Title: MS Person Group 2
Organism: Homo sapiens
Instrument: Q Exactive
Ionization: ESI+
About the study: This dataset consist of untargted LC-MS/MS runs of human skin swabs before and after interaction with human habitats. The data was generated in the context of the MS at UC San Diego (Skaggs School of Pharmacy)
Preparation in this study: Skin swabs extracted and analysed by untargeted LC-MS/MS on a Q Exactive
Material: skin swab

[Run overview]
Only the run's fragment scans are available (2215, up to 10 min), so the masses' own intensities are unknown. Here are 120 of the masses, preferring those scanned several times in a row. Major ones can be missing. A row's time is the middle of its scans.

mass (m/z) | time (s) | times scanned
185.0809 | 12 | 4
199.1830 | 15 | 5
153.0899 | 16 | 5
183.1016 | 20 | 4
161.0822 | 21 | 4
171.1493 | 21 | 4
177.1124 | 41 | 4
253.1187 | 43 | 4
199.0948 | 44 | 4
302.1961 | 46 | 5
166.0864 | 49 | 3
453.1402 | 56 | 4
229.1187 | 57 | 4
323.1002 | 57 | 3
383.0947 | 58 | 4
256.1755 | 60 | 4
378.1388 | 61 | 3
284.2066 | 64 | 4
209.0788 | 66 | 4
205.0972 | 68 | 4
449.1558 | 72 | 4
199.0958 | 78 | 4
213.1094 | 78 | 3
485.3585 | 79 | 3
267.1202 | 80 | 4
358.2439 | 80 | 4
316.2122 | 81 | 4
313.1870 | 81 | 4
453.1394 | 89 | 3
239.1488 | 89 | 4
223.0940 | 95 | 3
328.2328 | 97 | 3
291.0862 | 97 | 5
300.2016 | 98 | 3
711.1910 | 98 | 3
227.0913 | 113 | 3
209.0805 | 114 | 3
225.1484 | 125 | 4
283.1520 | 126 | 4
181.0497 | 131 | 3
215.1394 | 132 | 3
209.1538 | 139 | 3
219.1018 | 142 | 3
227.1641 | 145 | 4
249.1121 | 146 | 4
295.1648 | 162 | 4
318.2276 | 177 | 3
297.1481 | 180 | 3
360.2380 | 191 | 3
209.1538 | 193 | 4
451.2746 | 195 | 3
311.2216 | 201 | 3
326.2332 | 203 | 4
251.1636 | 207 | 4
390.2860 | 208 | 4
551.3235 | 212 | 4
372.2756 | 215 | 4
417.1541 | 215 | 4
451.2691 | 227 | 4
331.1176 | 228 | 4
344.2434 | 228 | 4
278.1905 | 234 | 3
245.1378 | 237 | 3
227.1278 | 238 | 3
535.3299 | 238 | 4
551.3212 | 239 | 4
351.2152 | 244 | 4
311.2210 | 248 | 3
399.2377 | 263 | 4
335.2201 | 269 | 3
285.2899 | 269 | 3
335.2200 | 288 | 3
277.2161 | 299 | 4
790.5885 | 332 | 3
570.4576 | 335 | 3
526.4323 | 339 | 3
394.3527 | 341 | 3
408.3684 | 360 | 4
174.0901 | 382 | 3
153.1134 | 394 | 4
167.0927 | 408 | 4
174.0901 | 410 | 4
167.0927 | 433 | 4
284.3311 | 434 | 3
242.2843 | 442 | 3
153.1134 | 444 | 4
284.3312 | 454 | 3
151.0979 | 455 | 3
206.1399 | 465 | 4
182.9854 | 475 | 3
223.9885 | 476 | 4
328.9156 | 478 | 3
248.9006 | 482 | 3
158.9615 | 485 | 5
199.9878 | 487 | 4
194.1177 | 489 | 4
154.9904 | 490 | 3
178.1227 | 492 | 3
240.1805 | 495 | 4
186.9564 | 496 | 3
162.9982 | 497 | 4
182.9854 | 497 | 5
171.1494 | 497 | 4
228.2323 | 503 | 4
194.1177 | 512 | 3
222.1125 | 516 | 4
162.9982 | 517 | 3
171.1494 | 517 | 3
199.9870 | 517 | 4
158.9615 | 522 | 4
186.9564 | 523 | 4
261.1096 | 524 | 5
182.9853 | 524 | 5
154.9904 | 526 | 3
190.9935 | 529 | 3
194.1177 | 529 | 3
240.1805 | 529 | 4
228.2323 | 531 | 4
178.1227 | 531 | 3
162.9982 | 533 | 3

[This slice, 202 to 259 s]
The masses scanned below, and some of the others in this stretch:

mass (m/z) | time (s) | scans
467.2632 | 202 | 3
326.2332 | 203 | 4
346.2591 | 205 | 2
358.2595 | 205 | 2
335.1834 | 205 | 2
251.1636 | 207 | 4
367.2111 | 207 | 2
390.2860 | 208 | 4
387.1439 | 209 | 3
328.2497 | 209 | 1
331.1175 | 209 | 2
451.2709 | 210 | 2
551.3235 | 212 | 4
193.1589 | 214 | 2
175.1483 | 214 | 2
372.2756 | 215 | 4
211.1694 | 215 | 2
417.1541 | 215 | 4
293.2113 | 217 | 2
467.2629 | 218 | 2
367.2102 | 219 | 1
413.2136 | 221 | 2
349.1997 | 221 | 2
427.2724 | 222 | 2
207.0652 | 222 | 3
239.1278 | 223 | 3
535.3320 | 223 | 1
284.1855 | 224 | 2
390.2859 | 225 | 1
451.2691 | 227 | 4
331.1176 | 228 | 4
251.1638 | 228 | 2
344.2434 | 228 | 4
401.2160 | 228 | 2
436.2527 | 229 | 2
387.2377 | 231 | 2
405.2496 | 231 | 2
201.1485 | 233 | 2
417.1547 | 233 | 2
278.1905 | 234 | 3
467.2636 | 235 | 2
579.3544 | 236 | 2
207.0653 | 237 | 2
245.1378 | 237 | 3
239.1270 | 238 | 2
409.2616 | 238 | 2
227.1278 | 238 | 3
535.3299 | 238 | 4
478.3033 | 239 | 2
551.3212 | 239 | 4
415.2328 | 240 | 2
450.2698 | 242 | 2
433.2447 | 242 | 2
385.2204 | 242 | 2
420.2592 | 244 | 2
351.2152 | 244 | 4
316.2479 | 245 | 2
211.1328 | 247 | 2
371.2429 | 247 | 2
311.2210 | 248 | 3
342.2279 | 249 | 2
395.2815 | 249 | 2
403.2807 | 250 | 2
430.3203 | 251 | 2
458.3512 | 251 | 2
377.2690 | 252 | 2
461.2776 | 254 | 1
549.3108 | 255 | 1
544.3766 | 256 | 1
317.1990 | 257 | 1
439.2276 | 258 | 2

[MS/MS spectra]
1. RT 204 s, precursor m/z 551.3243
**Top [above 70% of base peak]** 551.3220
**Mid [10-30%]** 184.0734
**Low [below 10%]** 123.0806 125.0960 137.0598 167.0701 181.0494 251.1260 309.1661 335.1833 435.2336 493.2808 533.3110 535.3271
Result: Formula: undetermined. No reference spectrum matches.

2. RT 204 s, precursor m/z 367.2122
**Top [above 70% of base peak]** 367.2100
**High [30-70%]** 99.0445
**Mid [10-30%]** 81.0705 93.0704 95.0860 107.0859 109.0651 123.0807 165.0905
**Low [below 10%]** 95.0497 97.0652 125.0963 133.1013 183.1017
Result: Best ion formula, uncertain: C20H31O6+. (p = 0.67).
Fragment ions: 81.0705 C6H9+; 93.0704 C7H9+; 95.0497 C6H7O+; 95.0860 C7H11+; 97.0652 C6H9O+; 99.0445 C5H7O2+; 107.0859 C8H11+; 109.0651 C7H9O+; 133.1013 C10H13+; 165.0905 C10H13O2+; 183.1017 C10H15O3+; 367.2100 precursor

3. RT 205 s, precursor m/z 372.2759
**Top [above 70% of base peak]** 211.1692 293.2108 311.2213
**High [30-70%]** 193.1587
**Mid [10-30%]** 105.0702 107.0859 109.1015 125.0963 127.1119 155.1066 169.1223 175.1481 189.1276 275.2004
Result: Ion C20H38NO5+, likely [M+NH4]+ of C20H34O5; structure open. A better scan would help confirm this. (p = 0.72).
Fragment ions: 105.0702 C8H9+; 107.0859 C8H11+; 109.1015 C8H13+; 127.1119 C8H15O+; 155.1066 C9H15O2+; 169.1223 C10H17O2+; 175.1481 C13H19+; 189.1276 C13H17O+; 193.1587 C13H21O+; 211.1692 C13H23O2+; 275.2004 C18H27O2+; 293.2108 C18H29O3+; 311.2213 C18H31O4+

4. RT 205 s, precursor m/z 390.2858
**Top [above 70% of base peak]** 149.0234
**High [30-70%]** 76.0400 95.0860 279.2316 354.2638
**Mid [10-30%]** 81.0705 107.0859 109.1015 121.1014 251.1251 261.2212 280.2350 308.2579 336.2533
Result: Ion C20H40NO6+, likely [M+H]+ of C20H39NO6; structure open. A better scan would help confirm this. (p = 0.87).
Chance of each structure for C20H39NO6 [M+H]+: O=C(O)CNC(=O)CCCCCCCC(O)C(O)CCCCCCCCO (in silico) 10%; not listed 90%
Fragment ions: 76.0400 C2H6NO2+; 81.0705 C6H9+; 95.0860 C7H11+; 107.0859 C8H11+; 109.1015 C8H13+; 121.1014 C9H13+; 149.0234 C8H5O3+; 261.2212 C18H29O+; 279.2316 C18H31O2+; 308.2579 C19H34NO2+; 336.2533 C20H34NO3+; 354.2638 C20H36NO4+

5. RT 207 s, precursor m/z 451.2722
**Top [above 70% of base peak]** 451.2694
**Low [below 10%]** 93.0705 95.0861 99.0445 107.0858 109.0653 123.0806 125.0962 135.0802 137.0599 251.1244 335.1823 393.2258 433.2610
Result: Precursor loses H2O to 433.2610. By mass alone: 135.0802 C9H11O+, 109.0653 C7H9O+, 107.0858 C8H11+, 99.0445 C5H7O2+, 95.0861 C7H11+, 93.0705 C7H9+. Formula: undetermined. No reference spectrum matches.

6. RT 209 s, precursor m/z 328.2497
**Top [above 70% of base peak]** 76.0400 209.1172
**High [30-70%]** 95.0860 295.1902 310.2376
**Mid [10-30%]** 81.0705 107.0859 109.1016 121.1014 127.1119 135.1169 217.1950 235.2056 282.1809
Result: Probably FA 16:1;O amide of glycine, C18H33NO4, as [M+H]+. (p = 0.72).
Fragment ions: 76.0400 C2H6NO2+; 81.0705 C6H9+; 95.0860 C7H11+; 107.0859 C8H11+; 109.1016 C8H13+; 121.1014 C9H13+; 127.1119 C8H15O+; 135.1169 C10H15+; 217.1950 C16H25+; 235.2056 C16H27O+; 310.2376 C18H32NO3+

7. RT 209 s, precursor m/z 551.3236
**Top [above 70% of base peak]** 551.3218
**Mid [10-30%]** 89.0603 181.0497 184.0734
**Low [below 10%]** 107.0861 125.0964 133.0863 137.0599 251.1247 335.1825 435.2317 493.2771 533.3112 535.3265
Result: By mass alone: 133.0863 C6H13O3+, 107.0861 C8H11+, 89.0603 C4H9O2+. Formula: undetermined. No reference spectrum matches.

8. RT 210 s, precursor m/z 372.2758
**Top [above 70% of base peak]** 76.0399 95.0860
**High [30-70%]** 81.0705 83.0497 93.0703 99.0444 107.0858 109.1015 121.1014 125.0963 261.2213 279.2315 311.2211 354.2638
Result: Best ion formula, uncertain: C20H38NO5+. (p = 0.72).
Fragment ions: 76.0399 C2H6NO2+; 81.0705 C6H9+; 83.0497 C5H7O+; 93.0703 C7H9+; 95.0860 C7H11+; 99.0444 C5H7O2+; 107.0858 C8H11+; 109.1015 C8H13+; 121.1014 C9H13+; 261.2213 C18H29O+; 279.2315 C18H31O2+; 311.2211 C18H31O4+; 354.2638 C20H36NO4+

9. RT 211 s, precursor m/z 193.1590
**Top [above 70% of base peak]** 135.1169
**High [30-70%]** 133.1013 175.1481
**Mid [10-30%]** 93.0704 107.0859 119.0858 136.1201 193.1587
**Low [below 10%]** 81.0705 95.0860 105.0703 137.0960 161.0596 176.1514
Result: Ion C13H21O+, likely [M+H]+ of C13H20O; structure open. (p = 0.80).
Chance of each structure for C13H20O [M+H]+: Ionone, CC(=O)C=CC1C(C)=CCCC1(C)C 10%; 1-(3-methyl-6-prop-1-en-2-ylcyclohex-2-en-1-yl)propan-2-one, C=C(C)C1CCC(C)=CC1CC(C)=O 5%; pseudoionone, CC(=O)C=CC=C(C)CCC=C(C)C 4%; not listed 81%
Fragment ions: 81.0705 C6H9+; 93.0704 C7H9+; 95.0860 C7H11+; 105.0703 C8H9+; 107.0859 C8H11+; 119.0858 C9H11+; 133.1013 C10H13+; 135.1169 C10H15+; 137.0960 C9H13O+; 175.1481 C13H19+; 193.1587 precursor

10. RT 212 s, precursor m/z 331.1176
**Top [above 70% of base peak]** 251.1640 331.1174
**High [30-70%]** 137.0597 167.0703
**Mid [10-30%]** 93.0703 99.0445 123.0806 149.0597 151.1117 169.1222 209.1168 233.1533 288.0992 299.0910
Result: Ion C18H19O6+, likely [M+H]+ of C18H18O6; structure open. A better scan would help confirm this. (p = 0.73).
Fragment ions: 93.0703 C7H9+; 99.0445 C5H7O2+; 137.0597 C8H9O2+; 149.0597 C9H9O2+; 151.1117 C10H15O+; 167.0703 C9H11O3+; 288.0992 C16H16O5+•; 299.0910 C17H15O5+; 331.1174 precursor

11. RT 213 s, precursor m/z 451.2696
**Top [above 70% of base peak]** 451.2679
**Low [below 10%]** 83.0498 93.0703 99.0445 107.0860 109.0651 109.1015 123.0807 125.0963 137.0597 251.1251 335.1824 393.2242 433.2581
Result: By mass alone: 109.1015 C8H13+, 109.0651 C7H9O+, 107.0860 C8H11+, 99.0445 C5H7O2+, 93.0703 C7H9+, 83.0498 C5H7O+. Formula: undetermined. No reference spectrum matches.

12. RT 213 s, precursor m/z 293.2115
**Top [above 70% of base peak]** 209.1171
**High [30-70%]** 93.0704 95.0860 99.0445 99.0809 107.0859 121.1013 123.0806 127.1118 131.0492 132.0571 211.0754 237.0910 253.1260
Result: Ion C18H29O3+, likely [M+H]+ of C18H28O3; structure open. (p = 0.71).
Fragment ions: 93.0704 C7H9+; 95.0860 C7H11+; 99.0445 C5H7O2+; 99.0809 C6H11O+; 107.0859 C8H11+; 121.1013 C9H13+; 127.1118 C8H15O+; 131.0492 C9H7O+; 132.0571 C9H8O+•; 209.1171 C12H17O3+

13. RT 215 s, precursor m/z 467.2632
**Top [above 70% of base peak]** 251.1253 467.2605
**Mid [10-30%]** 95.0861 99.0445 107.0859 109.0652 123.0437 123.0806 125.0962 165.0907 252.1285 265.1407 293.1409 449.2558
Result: By mass alone: 109.0652 C7H9O+, 107.0859 C8H11+, 99.0445 C5H7O2+, 95.0861 C7H11+. Formula: undetermined. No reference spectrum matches.

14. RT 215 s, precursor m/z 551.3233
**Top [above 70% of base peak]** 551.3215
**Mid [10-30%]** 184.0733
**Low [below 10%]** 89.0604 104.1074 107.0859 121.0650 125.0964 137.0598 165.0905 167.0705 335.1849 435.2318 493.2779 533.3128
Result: Precursor loses H2O to 533.3128. By mass alone: 121.0650 C8H9O+, 107.0859 C8H11+, 104.1074 C5H14NO+, 89.0604 C4H9O2+. Formula: undetermined. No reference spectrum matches.

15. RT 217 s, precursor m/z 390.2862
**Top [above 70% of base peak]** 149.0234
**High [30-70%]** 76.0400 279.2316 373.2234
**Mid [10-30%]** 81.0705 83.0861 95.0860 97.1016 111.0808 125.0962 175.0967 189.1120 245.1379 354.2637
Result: Ion C20H40NO6+, likely [M+H]+ of C20H39NO6; structure open. A better scan would help confirm this. (p = 0.84).
Chance of each structure for C20H39NO6 [M+H]+: O=C(O)CNC(=O)CCCCCCCC(O)C(O)CCCCCCCCO (in silico) 10%; not listed 90%
Fragment ions: 76.0400 C2H6NO2+; 81.0705 C6H9+; 83.0861 C6H11+; 95.0860 C7H11+; 97.1016 C7H13+; 111.0808 C7H11O+; 149.0234 C8H5O3+; 175.0967 C8H15O4+; 189.1120 C9H17O4+; 245.1379 C12H21O5+; 279.2316 C18H31O2+; 354.2637 C20H36NO4+

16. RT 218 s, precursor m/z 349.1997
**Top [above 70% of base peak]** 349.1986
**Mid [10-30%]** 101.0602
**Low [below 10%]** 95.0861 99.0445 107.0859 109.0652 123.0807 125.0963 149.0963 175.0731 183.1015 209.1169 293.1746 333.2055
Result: By mass alone: 149.0963 C10H13O+, 109.0652 C7H9O+, 107.0859 C8H11+, 101.0602 C5H9O2+, 99.0445 C5H7O2+, 95.0861 C7H11+. Formula: undetermined. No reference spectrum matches.

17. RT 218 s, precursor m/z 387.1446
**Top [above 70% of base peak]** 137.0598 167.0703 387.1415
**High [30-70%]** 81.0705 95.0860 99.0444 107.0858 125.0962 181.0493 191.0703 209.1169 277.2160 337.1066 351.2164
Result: By mass alone: 107.0858 C8H11+, 99.0444 C5H7O2+, 95.0860 C7H11+, 81.0705 C6H9+. Formula: undetermined. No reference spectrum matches.

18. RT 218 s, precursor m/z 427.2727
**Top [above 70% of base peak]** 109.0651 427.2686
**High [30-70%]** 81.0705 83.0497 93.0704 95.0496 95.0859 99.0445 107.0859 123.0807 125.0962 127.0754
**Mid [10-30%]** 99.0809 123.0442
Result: By mass alone: 127.0754 C7H11O2+, 123.0442 C7H7O2+, 109.0651 C7H9O+, 107.0859 C8H11+, 99.0809 C6H11O+, 99.0445 C5H7O2+, 95.0859 C7H11+, 95.0496 C6H7O+, 93.0704 C7H9+, 83.0497 C5H7O+, 81.0705 C6H9+. Formula: undetermined. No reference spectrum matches.

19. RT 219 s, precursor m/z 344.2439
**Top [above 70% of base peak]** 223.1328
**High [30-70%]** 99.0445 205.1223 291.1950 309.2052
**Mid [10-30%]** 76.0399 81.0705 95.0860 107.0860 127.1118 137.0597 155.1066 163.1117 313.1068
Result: Ion formula C18H34NO5+; adduct and structure open. (p = 0.96).
Fragment ions: 81.0705 C6H9+; 95.0860 C7H11+; 99.0445 C5H7O2+; 107.0860 C8H11+; 127.1118 C8H15O+; 137.0597 C8H9O2+; 155.1066 C9H15O2+; 163.1117 C11H15O+; 291.1950 C18H27O3+; 309.2052 C18H29O4+

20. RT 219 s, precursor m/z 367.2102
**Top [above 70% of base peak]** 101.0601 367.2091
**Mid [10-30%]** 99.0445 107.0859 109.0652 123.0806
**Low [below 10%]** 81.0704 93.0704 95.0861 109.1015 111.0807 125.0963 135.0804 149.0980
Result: By mass alone: 135.0804 C9H11O+, 111.0807 C7H11O+, 109.1015 C8H13+, 109.0652 C7H9O+, 107.0859 C8H11+, 101.0601 C5H9O2+, 99.0445 C5H7O2+, 95.0861 C7H11+, 93.0704 C7H9+, 81.0704 C6H9+. Formula: undetermined. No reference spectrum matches.

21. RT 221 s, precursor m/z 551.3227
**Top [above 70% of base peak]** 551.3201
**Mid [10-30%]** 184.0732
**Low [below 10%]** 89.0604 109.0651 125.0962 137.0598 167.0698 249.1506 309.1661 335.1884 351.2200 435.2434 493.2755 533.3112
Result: Precursor loses H2O to 533.3112. By mass alone: 109.0651 C7H9O+, 89.0604 C4H9O2+. Formula: undetermined. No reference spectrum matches.

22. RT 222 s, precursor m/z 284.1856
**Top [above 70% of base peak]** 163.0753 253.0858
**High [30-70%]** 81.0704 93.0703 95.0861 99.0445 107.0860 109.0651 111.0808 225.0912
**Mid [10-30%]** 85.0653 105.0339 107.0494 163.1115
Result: Ion C15H26NO4+, likely [M+NH4]+ of C15H22O4; structure open. (p = 0.89).
Fragment ions: 81.0704 C6H9+; 85.0653 C5H9O+; 93.0703 C7H9+; 95.0861 C7H11+; 99.0445 C5H7O2+; 105.0339 C7H5O+; 107.0494 C7H7O+; 107.0860 C8H11+; 109.0651 C7H9O+; 111.0808 C7H11O+; 163.1115 C11H15O+

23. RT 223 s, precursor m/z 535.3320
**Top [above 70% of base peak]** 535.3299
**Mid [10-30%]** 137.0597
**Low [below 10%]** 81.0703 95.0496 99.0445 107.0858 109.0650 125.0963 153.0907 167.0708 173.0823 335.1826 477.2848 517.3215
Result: Precursor loses H2O to 517.3215. By mass alone: 173.0823 C9H9N4+, 167.0708 C9H11O3+, 109.0650 C7H9O+, 107.0858 C8H11+, 99.0445 C5H7O2+, 95.0496 C6H7O+, 81.0703 C6H9+. Formula: undetermined. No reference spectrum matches.

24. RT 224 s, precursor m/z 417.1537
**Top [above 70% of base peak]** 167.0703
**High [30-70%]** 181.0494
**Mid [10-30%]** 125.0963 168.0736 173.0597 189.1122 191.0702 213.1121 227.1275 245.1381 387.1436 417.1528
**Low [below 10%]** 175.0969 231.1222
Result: Best ion formula, uncertain: C22H25O8+. A better scan would help confirm this. (p = 0.79).
Fragment ions: 167.0703 C9H11O3+; 173.0597 C11H9O2+; 175.0969 C8H15O4+; 181.0494 C9H9O4+; 189.1122 C9H17O4+; 191.0702 C11H11O3+; 213.1121 C11H17O4+; 227.1275 C12H19O4+; 231.1222 C11H19O5+; 387.1436 C21H23O7+; 417.1528 precursor

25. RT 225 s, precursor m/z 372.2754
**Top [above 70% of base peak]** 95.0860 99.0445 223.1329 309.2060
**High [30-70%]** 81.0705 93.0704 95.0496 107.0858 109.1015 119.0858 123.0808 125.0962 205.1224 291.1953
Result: Best ion formula, uncertain: C20H38NO5+. A better scan would help confirm this. (p = 0.60).
Fragment ions: 81.0705 C6H9+; 93.0704 C7H9+; 95.0496 C6H7O+; 95.0860 C7H11+; 99.0445 C5H7O2+; 107.0858 C8H11+; 109.1015 C8H13+; 119.0858 C9H11+; 291.1953 C18H27O3+; 309.2060 C18H29O4+

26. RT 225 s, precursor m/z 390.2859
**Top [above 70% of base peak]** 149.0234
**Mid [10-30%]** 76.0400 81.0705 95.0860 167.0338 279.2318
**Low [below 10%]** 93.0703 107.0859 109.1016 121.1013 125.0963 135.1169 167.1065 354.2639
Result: Best ion formula, uncertain: C20H40NO6+. Another ion of the same compound would help confirm this. (p = 0.55).
Fragment ions: 76.0400 C2H6NO2+; 81.0705 C6H9+; 93.0703 C7H9+; 95.0860 C7H11+; 107.0859 C8H11+; 109.1016 C8H13+; 121.1013 C9H13+; 135.1169 C10H15+; 149.0234 C8H5O3+; 167.0338 C8H7O4+; 167.1065 C10H15O2+; 279.2318 C18H31O2+; 354.2639 C20H36NO4+

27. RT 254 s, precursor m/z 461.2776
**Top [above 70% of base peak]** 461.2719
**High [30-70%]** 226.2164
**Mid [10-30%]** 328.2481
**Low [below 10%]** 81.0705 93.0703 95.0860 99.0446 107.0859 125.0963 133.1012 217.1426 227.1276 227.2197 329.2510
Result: By mass alone: 133.1012 C10H13+, 107.0859 C8H11+, 99.0446 C5H7O2+, 95.0860 C7H11+, 93.0703 C7H9+, 81.0705 C6H9+. Formula: undetermined. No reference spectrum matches.

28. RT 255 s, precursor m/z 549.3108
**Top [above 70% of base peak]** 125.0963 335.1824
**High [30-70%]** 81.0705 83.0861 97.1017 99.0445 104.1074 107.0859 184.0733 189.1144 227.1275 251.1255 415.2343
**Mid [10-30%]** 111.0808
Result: By mass alone: 111.0808 C7H11O+, 107.0859 C8H11+, 104.1074 C5H14NO+, 99.0445 C5H7O2+, 97.1017 C7H13+, 83.0861 C6H11+, 81.0705 C6H9+. Formula: undetermined. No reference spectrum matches.

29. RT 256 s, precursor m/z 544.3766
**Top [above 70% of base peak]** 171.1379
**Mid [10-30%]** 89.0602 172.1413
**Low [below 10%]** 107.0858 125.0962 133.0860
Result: By mass alone: 171.1379 C10H19O2+, 133.0860 C6H13O3+, 89.0602 C4H9O2+. Ranked ion formulas (unconfirmed): C29H55NO6P+ 0.46. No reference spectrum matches.

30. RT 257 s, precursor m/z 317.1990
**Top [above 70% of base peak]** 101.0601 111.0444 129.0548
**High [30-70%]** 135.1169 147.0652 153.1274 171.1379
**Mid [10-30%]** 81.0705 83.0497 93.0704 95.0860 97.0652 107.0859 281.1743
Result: By mass alone: 171.1379 C10H19O2+, 153.1274 C10H17O+, 135.1169 C10H15+, 111.0444 C6H7O2+, 107.0859 C8H11+, 101.0601 C5H9O2+, 97.0652 C6H9O+, 95.0860 C7H11+, 93.0704 C7H9+, 83.0497 C5H7O+, 81.0705 C6H9+. Formula: undetermined. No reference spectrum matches.

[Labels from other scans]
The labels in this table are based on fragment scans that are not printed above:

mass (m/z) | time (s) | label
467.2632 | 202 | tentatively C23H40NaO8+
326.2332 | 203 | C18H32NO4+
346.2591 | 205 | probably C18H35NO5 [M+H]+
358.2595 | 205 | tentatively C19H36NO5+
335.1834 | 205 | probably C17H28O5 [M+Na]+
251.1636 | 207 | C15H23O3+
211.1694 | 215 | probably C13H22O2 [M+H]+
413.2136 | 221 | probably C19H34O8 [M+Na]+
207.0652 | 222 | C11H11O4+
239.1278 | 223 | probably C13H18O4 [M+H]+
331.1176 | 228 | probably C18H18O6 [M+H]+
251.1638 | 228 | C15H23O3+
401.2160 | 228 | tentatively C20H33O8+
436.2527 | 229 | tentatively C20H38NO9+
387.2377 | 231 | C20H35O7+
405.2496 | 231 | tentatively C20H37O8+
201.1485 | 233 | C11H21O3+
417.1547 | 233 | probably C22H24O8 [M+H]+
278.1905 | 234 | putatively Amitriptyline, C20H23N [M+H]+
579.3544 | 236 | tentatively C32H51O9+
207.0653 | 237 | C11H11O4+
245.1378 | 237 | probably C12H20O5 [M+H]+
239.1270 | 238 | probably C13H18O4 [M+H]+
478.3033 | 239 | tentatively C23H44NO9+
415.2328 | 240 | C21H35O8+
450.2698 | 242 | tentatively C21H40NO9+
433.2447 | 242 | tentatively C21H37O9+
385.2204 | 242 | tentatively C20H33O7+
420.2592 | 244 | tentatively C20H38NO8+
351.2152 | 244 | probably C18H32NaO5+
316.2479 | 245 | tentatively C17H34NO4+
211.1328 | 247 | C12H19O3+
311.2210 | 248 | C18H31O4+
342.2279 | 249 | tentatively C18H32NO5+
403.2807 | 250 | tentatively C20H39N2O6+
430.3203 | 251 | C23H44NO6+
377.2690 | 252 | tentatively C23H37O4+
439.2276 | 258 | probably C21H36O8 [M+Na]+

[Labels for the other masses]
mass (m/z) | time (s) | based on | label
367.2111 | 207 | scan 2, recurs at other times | tentatively C20H31O6+ (perhaps background, or a peak's tail)
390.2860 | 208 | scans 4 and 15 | probably C20H39NO6 [M+H]+
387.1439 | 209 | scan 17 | unknown
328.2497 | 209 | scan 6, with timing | likely FA 16:1;O amide of glycine, C18H33NO4 [M+H]+, though it may just be [M+H-H2O]+ of the molecule that gives 346.2591 (C18H35NO5)
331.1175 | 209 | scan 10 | probably C18H18O6 [M+H]+
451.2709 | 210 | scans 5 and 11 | unknown
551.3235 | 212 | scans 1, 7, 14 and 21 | unknown
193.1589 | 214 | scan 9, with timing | probably [M+H-H2O]+ of the molecule that gives 211.1694 (C13H22O2)
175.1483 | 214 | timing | probably [M+H-2H2O]+ of the molecule that gives 211.1694 (C13H22O2)
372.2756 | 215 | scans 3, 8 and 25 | probably C20H34O5 [M+NH4]+
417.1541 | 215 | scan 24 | tentatively C22H25O8+
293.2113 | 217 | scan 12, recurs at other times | probably C18H28O3 [M+H]+ (perhaps background, or a peak's tail)
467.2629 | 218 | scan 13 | unknown
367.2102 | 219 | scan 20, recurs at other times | unknown (perhaps background, or a peak's tail)
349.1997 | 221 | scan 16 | unknown
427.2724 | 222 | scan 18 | unknown
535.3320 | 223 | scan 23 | unknown
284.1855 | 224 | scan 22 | probably C15H22O4 [M+NH4]+
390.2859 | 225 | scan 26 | tentatively C20H40NO6+
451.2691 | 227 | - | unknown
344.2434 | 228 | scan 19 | C18H34NO5+
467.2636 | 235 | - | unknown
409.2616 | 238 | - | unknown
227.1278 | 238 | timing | probably [M+H-H2O]+ of the molecule that gives 245.1378 (C12H20O5)
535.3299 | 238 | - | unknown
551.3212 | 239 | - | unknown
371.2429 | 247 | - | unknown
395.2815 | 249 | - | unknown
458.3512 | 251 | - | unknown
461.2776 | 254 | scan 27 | unknown
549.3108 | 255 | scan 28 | unknown
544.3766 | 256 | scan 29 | unknown
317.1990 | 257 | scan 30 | unknown

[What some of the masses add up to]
- At 215 s, 3 masses probably come from one molecule, C13H22O2: 211.1694 [M+H]+, 193.1589 [M+H-H2O]+ and 175.1483 [M+H-2H2O]+.
- At 237 s, 2 masses probably come from one molecule, C12H20O5: 245.1378 [M+H]+ and 227.1278 [M+H-H2O]+.